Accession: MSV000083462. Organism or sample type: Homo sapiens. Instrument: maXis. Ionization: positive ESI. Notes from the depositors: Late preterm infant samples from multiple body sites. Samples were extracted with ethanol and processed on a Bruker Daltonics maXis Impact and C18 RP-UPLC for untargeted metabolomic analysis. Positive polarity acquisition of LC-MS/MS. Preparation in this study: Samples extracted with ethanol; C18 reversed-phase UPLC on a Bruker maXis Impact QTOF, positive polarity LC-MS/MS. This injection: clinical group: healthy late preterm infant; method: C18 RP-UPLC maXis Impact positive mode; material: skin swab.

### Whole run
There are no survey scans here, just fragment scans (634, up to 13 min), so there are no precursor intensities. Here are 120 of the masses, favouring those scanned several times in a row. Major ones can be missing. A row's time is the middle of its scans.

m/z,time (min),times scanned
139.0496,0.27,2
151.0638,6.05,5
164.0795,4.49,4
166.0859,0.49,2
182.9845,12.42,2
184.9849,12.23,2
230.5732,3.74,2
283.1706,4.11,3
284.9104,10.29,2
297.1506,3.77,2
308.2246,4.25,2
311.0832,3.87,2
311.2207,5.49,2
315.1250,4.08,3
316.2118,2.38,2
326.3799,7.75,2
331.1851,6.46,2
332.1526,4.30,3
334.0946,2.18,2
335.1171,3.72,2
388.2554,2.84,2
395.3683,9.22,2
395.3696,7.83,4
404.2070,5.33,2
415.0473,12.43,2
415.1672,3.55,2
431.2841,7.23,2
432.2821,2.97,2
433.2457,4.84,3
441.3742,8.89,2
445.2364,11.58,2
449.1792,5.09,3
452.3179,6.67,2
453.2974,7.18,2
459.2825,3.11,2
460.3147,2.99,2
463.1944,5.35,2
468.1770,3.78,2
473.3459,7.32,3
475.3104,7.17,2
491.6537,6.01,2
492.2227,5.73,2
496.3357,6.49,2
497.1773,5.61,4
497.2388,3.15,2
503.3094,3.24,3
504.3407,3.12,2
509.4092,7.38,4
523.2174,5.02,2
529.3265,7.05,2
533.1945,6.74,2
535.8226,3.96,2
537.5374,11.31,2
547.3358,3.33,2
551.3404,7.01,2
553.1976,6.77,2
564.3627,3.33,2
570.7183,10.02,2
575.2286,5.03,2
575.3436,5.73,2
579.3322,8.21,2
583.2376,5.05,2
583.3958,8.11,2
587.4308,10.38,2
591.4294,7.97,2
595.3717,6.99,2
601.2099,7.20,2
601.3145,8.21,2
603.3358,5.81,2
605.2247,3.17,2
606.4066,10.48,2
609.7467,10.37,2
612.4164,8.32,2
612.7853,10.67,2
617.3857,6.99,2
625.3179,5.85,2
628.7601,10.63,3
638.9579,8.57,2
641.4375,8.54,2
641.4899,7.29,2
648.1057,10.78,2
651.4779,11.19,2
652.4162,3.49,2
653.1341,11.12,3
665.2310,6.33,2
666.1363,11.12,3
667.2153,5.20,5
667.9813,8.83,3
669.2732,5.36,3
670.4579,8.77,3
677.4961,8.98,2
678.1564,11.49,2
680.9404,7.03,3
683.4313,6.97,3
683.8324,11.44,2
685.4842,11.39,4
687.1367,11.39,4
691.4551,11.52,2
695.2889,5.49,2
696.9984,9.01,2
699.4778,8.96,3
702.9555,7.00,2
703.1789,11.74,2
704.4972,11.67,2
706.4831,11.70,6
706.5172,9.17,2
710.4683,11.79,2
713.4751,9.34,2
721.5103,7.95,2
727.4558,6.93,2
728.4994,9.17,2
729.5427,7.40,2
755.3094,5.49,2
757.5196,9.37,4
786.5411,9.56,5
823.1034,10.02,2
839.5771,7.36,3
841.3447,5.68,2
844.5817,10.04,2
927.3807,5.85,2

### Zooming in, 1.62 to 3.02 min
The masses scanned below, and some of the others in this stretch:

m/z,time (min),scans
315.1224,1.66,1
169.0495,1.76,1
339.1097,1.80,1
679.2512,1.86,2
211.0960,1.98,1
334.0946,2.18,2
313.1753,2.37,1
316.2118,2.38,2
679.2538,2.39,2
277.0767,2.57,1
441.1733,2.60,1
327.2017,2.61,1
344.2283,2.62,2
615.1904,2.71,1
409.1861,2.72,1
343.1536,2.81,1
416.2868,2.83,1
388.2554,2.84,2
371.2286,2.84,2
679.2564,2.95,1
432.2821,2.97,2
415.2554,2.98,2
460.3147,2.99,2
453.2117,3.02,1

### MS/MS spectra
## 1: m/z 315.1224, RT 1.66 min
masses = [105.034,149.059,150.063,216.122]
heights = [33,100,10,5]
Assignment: [M+H]+ of C18H18O5; best candidate, uncertain: Diethylene glycol dibenzoate, O=C(OCCOCCOC(=O)c1ccccc1)c1ccccc1.
Assigned peaks: 105.034 = C7H5O+ | 149.059 = C9H9O2+
Possible structures for C18H18O5 [M+H]+ (probability): Diethylene glycol dibenzoate, O=C(OCCOCCOC(=O)c1ccccc1)c1ccccc1: 0.56 | not listed: 0.44

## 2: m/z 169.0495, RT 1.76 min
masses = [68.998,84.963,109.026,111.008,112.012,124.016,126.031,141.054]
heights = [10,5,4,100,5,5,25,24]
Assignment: [M+H]+ of C8H8O4; best candidate, uncertain: 2,6-Dimethoxyquinone, COC1=CC(=O)C=C(OC)C1=O. Class: Organooxygen compounds.
Assigned peaks: 68.998 = C3HO2+ | 111.008 = C5H3O3+ (loss of C3H6O) | 141.054 = C7H9O3+ (loss of CO)
Possible structures for C8H8O4 [M+H]+ (probability): 2,6-Dimethoxyquinone, COC1=CC(=O)C=C(OC)C1=O: 0.60 | 2,5-Dimethoxy-1,4-benzoquinone, COC1=CC(=O)C(OC)=CC1=O: 0.14 | 4,5-dimethoxycyclohexa-3,5-diene-1,2-dione, COC1=CC(=O)C(=O)C=C1OC: 0.05 | 3,5-dimethoxycyclohexa-3,5-diene-1,2-dione, COC1=CC(=O)C(=O)C(OC)=C1: 0.04 | not listed: 0.17

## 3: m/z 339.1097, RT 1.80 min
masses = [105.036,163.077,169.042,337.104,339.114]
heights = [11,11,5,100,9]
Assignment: [M+Na]+ of C18H18O5; best candidate, uncertain: Diethylene glycol dibenzoate, O=C(OCCOCCOC(=O)c1ccccc1)c1ccccc1. The selected precursor is its M+2 isotope peak.

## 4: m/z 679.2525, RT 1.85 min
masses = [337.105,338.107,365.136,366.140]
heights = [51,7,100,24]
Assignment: Candidate ion formulas, none certain: C40H39O10+ 0.14.

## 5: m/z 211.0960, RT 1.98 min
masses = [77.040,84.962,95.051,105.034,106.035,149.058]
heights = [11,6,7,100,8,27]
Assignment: [M+H]+ of C11H14O4; best candidate, uncertain: 2-(2-Hydroxyethoxy)ethyl benzoate, O=C(OCCOCCO)c1ccccc1. Class: Benzene and substituted derivatives.
Assigned peaks: 77.040 = C6H5+ | 95.051 = C6H7O+ | 105.034 = C7H5O+ | 149.058 = C9H9O2+ (loss of C2H6O2)
Possible structures for C11H14O4 [M+H]+ (probability): 2-(2-Hydroxyethoxy)ethyl benzoate, O=C(OCCOCCO)c1ccccc1: 0.55 | not listed: 0.45

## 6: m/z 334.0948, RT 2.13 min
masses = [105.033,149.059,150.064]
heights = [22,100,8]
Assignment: Candidate ion formulas, none certain: C11H21NNaO7S+ 0.30.

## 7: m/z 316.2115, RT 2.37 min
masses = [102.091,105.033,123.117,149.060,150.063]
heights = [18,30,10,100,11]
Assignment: C16H30NO5+; most likely C16H29NO5 as [M+H]+. No structure assigned. A better scan would help confirm this.
Assigned peaks: 102.091 = C5H12NO+ | 105.033 = C7H5O+ | 123.117 = C9H15+ | 149.060 = C9H9O2+
Possible structures for C16H29NO5 [M+H]+ (probability): COC(=O)CCC(=O)OCCN1C(C)(C)CC(O)CC1(C)C: 0.09 | CC1(C)CC(OC(=O)CCCC(=O)O)CC(C)(C)N1CCO (in silico): 0.03 | not listed: 0.88

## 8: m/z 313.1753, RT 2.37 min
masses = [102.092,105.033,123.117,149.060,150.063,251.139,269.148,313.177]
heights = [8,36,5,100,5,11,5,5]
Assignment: Candidate ion formulas, none certain: C15H25N2O5+ 0.57. If right, neutral C15H24N2O5, [M+H]+. If C15H25N2O5+: fragment formulas: 269.148 C13H21N2O4+, 251.139 C13H19N2O3+, 149.060 C9H9O2+, 123.117 C9H15+, 105.033 C7H5O+, 102.092 C5H12NO+.

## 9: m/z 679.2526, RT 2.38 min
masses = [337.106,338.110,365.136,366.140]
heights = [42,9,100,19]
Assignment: Candidate ion formulas, none certain: C40H39O10+ 0.20.

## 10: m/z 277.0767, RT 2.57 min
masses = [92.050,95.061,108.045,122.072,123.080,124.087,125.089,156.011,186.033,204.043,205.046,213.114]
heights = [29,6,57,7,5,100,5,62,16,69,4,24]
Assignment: C12H13N4O2S+; most likely C12H12N4O2S as [M+H]+. No structure assigned.
Assigned peaks: 92.050 = C6H6N+ | 95.061 = C5H7N2+ | 108.045 = C6H6NO+ | 122.072 = C6H8N3+ | 123.080 = C8H11O+ | 124.087 = C6H10N3+ | 156.011 = C6H6NO2S+ | 186.033 = C6H8N3O2S+ (loss of C6H5N) | 213.114 = C12H13N4+ (loss of O2S)

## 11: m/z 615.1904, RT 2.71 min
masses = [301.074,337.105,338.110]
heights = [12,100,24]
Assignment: Candidate ion formulas, none certain: C27H35O16+ 0.36.

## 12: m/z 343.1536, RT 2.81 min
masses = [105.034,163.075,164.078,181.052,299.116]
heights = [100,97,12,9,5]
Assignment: [M+H]+ of C20H22O5; best candidate, uncertain: Di(propylene glycol) dibenzoate, CC(COCC(C)OC(=O)c1ccccc1)OC(=O)c1ccccc1. Class: Benzene and substituted derivatives.
Assigned peaks: 105.034 = C7H5O+ | 163.075 = C10H11O2+
Possible structures for C20H22O5 [M+H]+ (probability): Di(propylene glycol) dibenzoate, CC(COCC(C)OC(=O)c1ccccc1)OC(=O)c1ccccc1: 0.60 | 2-(2-benzoyloxypropoxy)propyl benzoate, CC(COC(=O)c1ccccc1)OCC(C)OC(=O)c1ccccc1: 0.11 | 3-(3-benzoyloxypropoxy)propyl benzoate, O=C(OCCCOCCCOC(=O)c1ccccc1)c1ccccc1: 0.10 | 2-(1-benzoyloxypropan-2-yloxy)propyl benzoate, CC(COC(=O)c1ccccc1)OC(C)COC(=O)c1ccccc1: 0.09 | not listed: 0.10

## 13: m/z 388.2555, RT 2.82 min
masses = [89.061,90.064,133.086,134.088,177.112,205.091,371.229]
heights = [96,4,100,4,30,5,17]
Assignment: [M+NH4]+ of C16H34O9, probably Octaethylene glycol, OCCOCCOCCOCCOCCOCCOCCOCCO. Class: Organooxygen compounds.
Assigned peaks: 89.061 = C4H9O2+ | 133.086 = C6H13O3+ | 177.112 = C8H17O4+ | 371.229 = C16H35O9+ (loss of NH3)
Possible structures for C16H34O9 [M+NH4]+ (probability): Octaethylene glycol, OCCOCCOCCOCCOCCOCCOCCOCCO: 0.89 | not listed: 0.11

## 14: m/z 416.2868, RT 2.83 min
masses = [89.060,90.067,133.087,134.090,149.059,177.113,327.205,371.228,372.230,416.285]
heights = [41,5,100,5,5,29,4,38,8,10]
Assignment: C18H42NO9+; most likely C18H38O9 as [M+NH4]+. No structure assigned. Class: Organooxygen compounds.
Assigned peaks: 89.060 = C4H9O2+ | 133.087 = C6H13O3+ | 149.059 = C9H9O2+ | 177.113 = C8H17O4+ | 371.228 = C16H35O9+ (loss of C2H7N) | 416.285 = C18H42NO9+ (precursor)
Possible structures for C18H38O9 [M+NH4]+ (probability): 3,6,9,12,15,18,21,24-octaoxahexacosan-1-ol, CCOCCOCCOCCOCCOCCOCCOCCOCCO: 0.41 | not listed: 0.59

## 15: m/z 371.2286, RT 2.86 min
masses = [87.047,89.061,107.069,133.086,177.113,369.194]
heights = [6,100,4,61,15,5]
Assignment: Comes out with scan 13, and together they fit one molecule, C16H34O9, as [M+NH4]+ there and [M+H]+ here. C16H34O9, seen as [M+H]+; assigned to Octaethylene glycol, OCCOCCOCCOCCOCCOCCOCCOCCO. Class: Organooxygen compounds.
Assigned peaks: 89.061 = C4H9O2+ | 107.069 = C4H11O3+ | 133.086 = C6H13O3+ | 177.113 = C8H17O4+
Possible structures for C16H34O9 [M+H]+ (probability): Octaethylene glycol, OCCOCCOCCOCCOCCOCCOCCOCCO: 0.92 | not listed: 0.08

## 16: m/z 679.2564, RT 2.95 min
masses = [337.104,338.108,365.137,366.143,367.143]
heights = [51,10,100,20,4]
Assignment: Candidate ion formulas, none certain: C33H43O15+ 0.16.

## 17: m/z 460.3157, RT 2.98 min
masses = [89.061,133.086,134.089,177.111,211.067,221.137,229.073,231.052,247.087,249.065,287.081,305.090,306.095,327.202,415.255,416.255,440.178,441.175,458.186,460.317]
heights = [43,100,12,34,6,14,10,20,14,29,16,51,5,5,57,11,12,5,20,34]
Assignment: C20H46NO10+; most likely C20H42O10 as [M+NH4]+. No structure assigned. Class: Organooxygen compounds.
Assigned peaks: 89.061 = C4H9O2+ | 133.086 = C6H13O3+ | 177.111 = C8H17O4+ | 221.137 = C10H21O5+ | 229.073 = C10H13O6+ | 327.202 = C14H31O8+ | 415.255 = C18H39O10+ (loss of C2H7N) | 416.255 = C17H38NO10+ (loss of C3H8) | 460.317 = C20H46NO10+ (precursor)
Possible structures for C20H42O10 [M+NH4]+ (probability): PEG-10EO, CCOCCOCCOCCOCCOCCOCCOCCOCCOCCO: 0.13 | CCC(O)COCCOCCOCCOCCOCCOCCOCCOCCO: 0.05 | not listed: 0.82

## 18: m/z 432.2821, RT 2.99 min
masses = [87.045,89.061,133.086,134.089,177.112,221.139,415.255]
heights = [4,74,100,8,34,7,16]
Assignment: [M+NH4]+ of C18H38O10, probably Nonaethylene glycol, OCCOCCOCCOCCOCCOCCOCCOCCOCCO. Class: Organooxygen compounds.
Assigned peaks: 87.045 = C4H7O2+ | 89.061 = C4H9O2+ | 133.086 = C6H13O3+ | 177.112 = C8H17O4+ | 221.139 = C10H21O5+ | 415.255 = C18H39O10+ (loss of NH3)
Possible structures for C18H38O10 [M+NH4]+ (probability): Nonaethylene glycol, OCCOCCOCCOCCOCCOCCOCCOCCOCCO: 0.88 | not listed: 0.12

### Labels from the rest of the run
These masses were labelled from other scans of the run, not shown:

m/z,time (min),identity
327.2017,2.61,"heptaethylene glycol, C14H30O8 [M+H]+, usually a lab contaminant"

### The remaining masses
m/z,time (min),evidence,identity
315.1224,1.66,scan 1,"tentatively Diethylene glycol dibenzoate, C18H18O5 [M+H]+, usually a lab contaminant"
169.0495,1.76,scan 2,"tentatively 2,6-Dimethoxyquinone, C8H8O4 [M+H]+"
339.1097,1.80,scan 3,perhaps an isotope peak of C18H18NaO5+
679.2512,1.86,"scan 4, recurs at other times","unlabelled (perhaps background, or a peak's tail)"
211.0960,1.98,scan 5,"tentatively 2-(2-Hydroxyethoxy)ethyl benzoate, C11H14O4 [M+H]+, usually a lab contaminant"
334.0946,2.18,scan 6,unlabelled
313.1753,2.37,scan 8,unlabelled
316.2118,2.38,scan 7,probably C16H29NO5 [M+H]+
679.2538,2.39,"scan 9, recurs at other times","unlabelled (perhaps background, or a peak's tail)"
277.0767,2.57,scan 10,probably C12H12N4O2S [M+H]+
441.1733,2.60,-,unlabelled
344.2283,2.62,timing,"probably [M+NH4]+ of the molecule that gives 327.2017 (heptaethylene glycol), usually a lab contaminant"
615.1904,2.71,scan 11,unlabelled
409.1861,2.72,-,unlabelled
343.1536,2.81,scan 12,"tentatively Di(propylene glycol) dibenzoate, C20H22O5 [M+H]+, usually a lab contaminant"
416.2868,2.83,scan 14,"probably C18H38O9 [M+NH4]+, in a PEG-type series, so probably a contaminant"
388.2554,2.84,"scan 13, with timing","probably [M+NH4]+ of the molecule that gives 371.2286 (Octaethylene glycol), usually a lab contaminant"
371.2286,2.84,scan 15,"Octaethylene glycol, C16H34O9 [M+H]+, usually a lab contaminant"
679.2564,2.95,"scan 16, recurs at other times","unlabelled (perhaps background, or a peak's tail)"
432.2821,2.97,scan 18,"likely Nonaethylene glycol, C18H38O10 [M+NH4]+, usually a lab contaminant"
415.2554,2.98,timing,"probably [M+H]+ of the molecule that gives 432.2821 (likely Nonaethylene glycol), usually a lab contaminant"
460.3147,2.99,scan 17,"probably C20H42O10 [M+NH4]+, in a PEG-type series, so probably a contaminant"
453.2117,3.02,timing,"probably [M+K]+ of the molecule that gives 432.2821 (likely Nonaethylene glycol), usually a lab contaminant"

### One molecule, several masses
- At 2.61 min, 2 masses probably come from one molecule, heptaethylene glycol (C14H30O8), usually a lab contaminant: 327.2017 [M+H]+ and 344.2283 [M+NH4]+.
- At 2.84 min, 2 masses probably come from one molecule, Octaethylene glycol (C16H34O9), usually a lab contaminant: 371.2286 [M+H]+ and 388.2554 [M+NH4]+.
- At 2.97 min, 3 masses probably come from one molecule, likely Nonaethylene glycol (C18H38O10), usually a lab contaminant: 432.2821 [M+NH4]+, 415.2554 [M+H]+ and 453.2117 [M+K]+.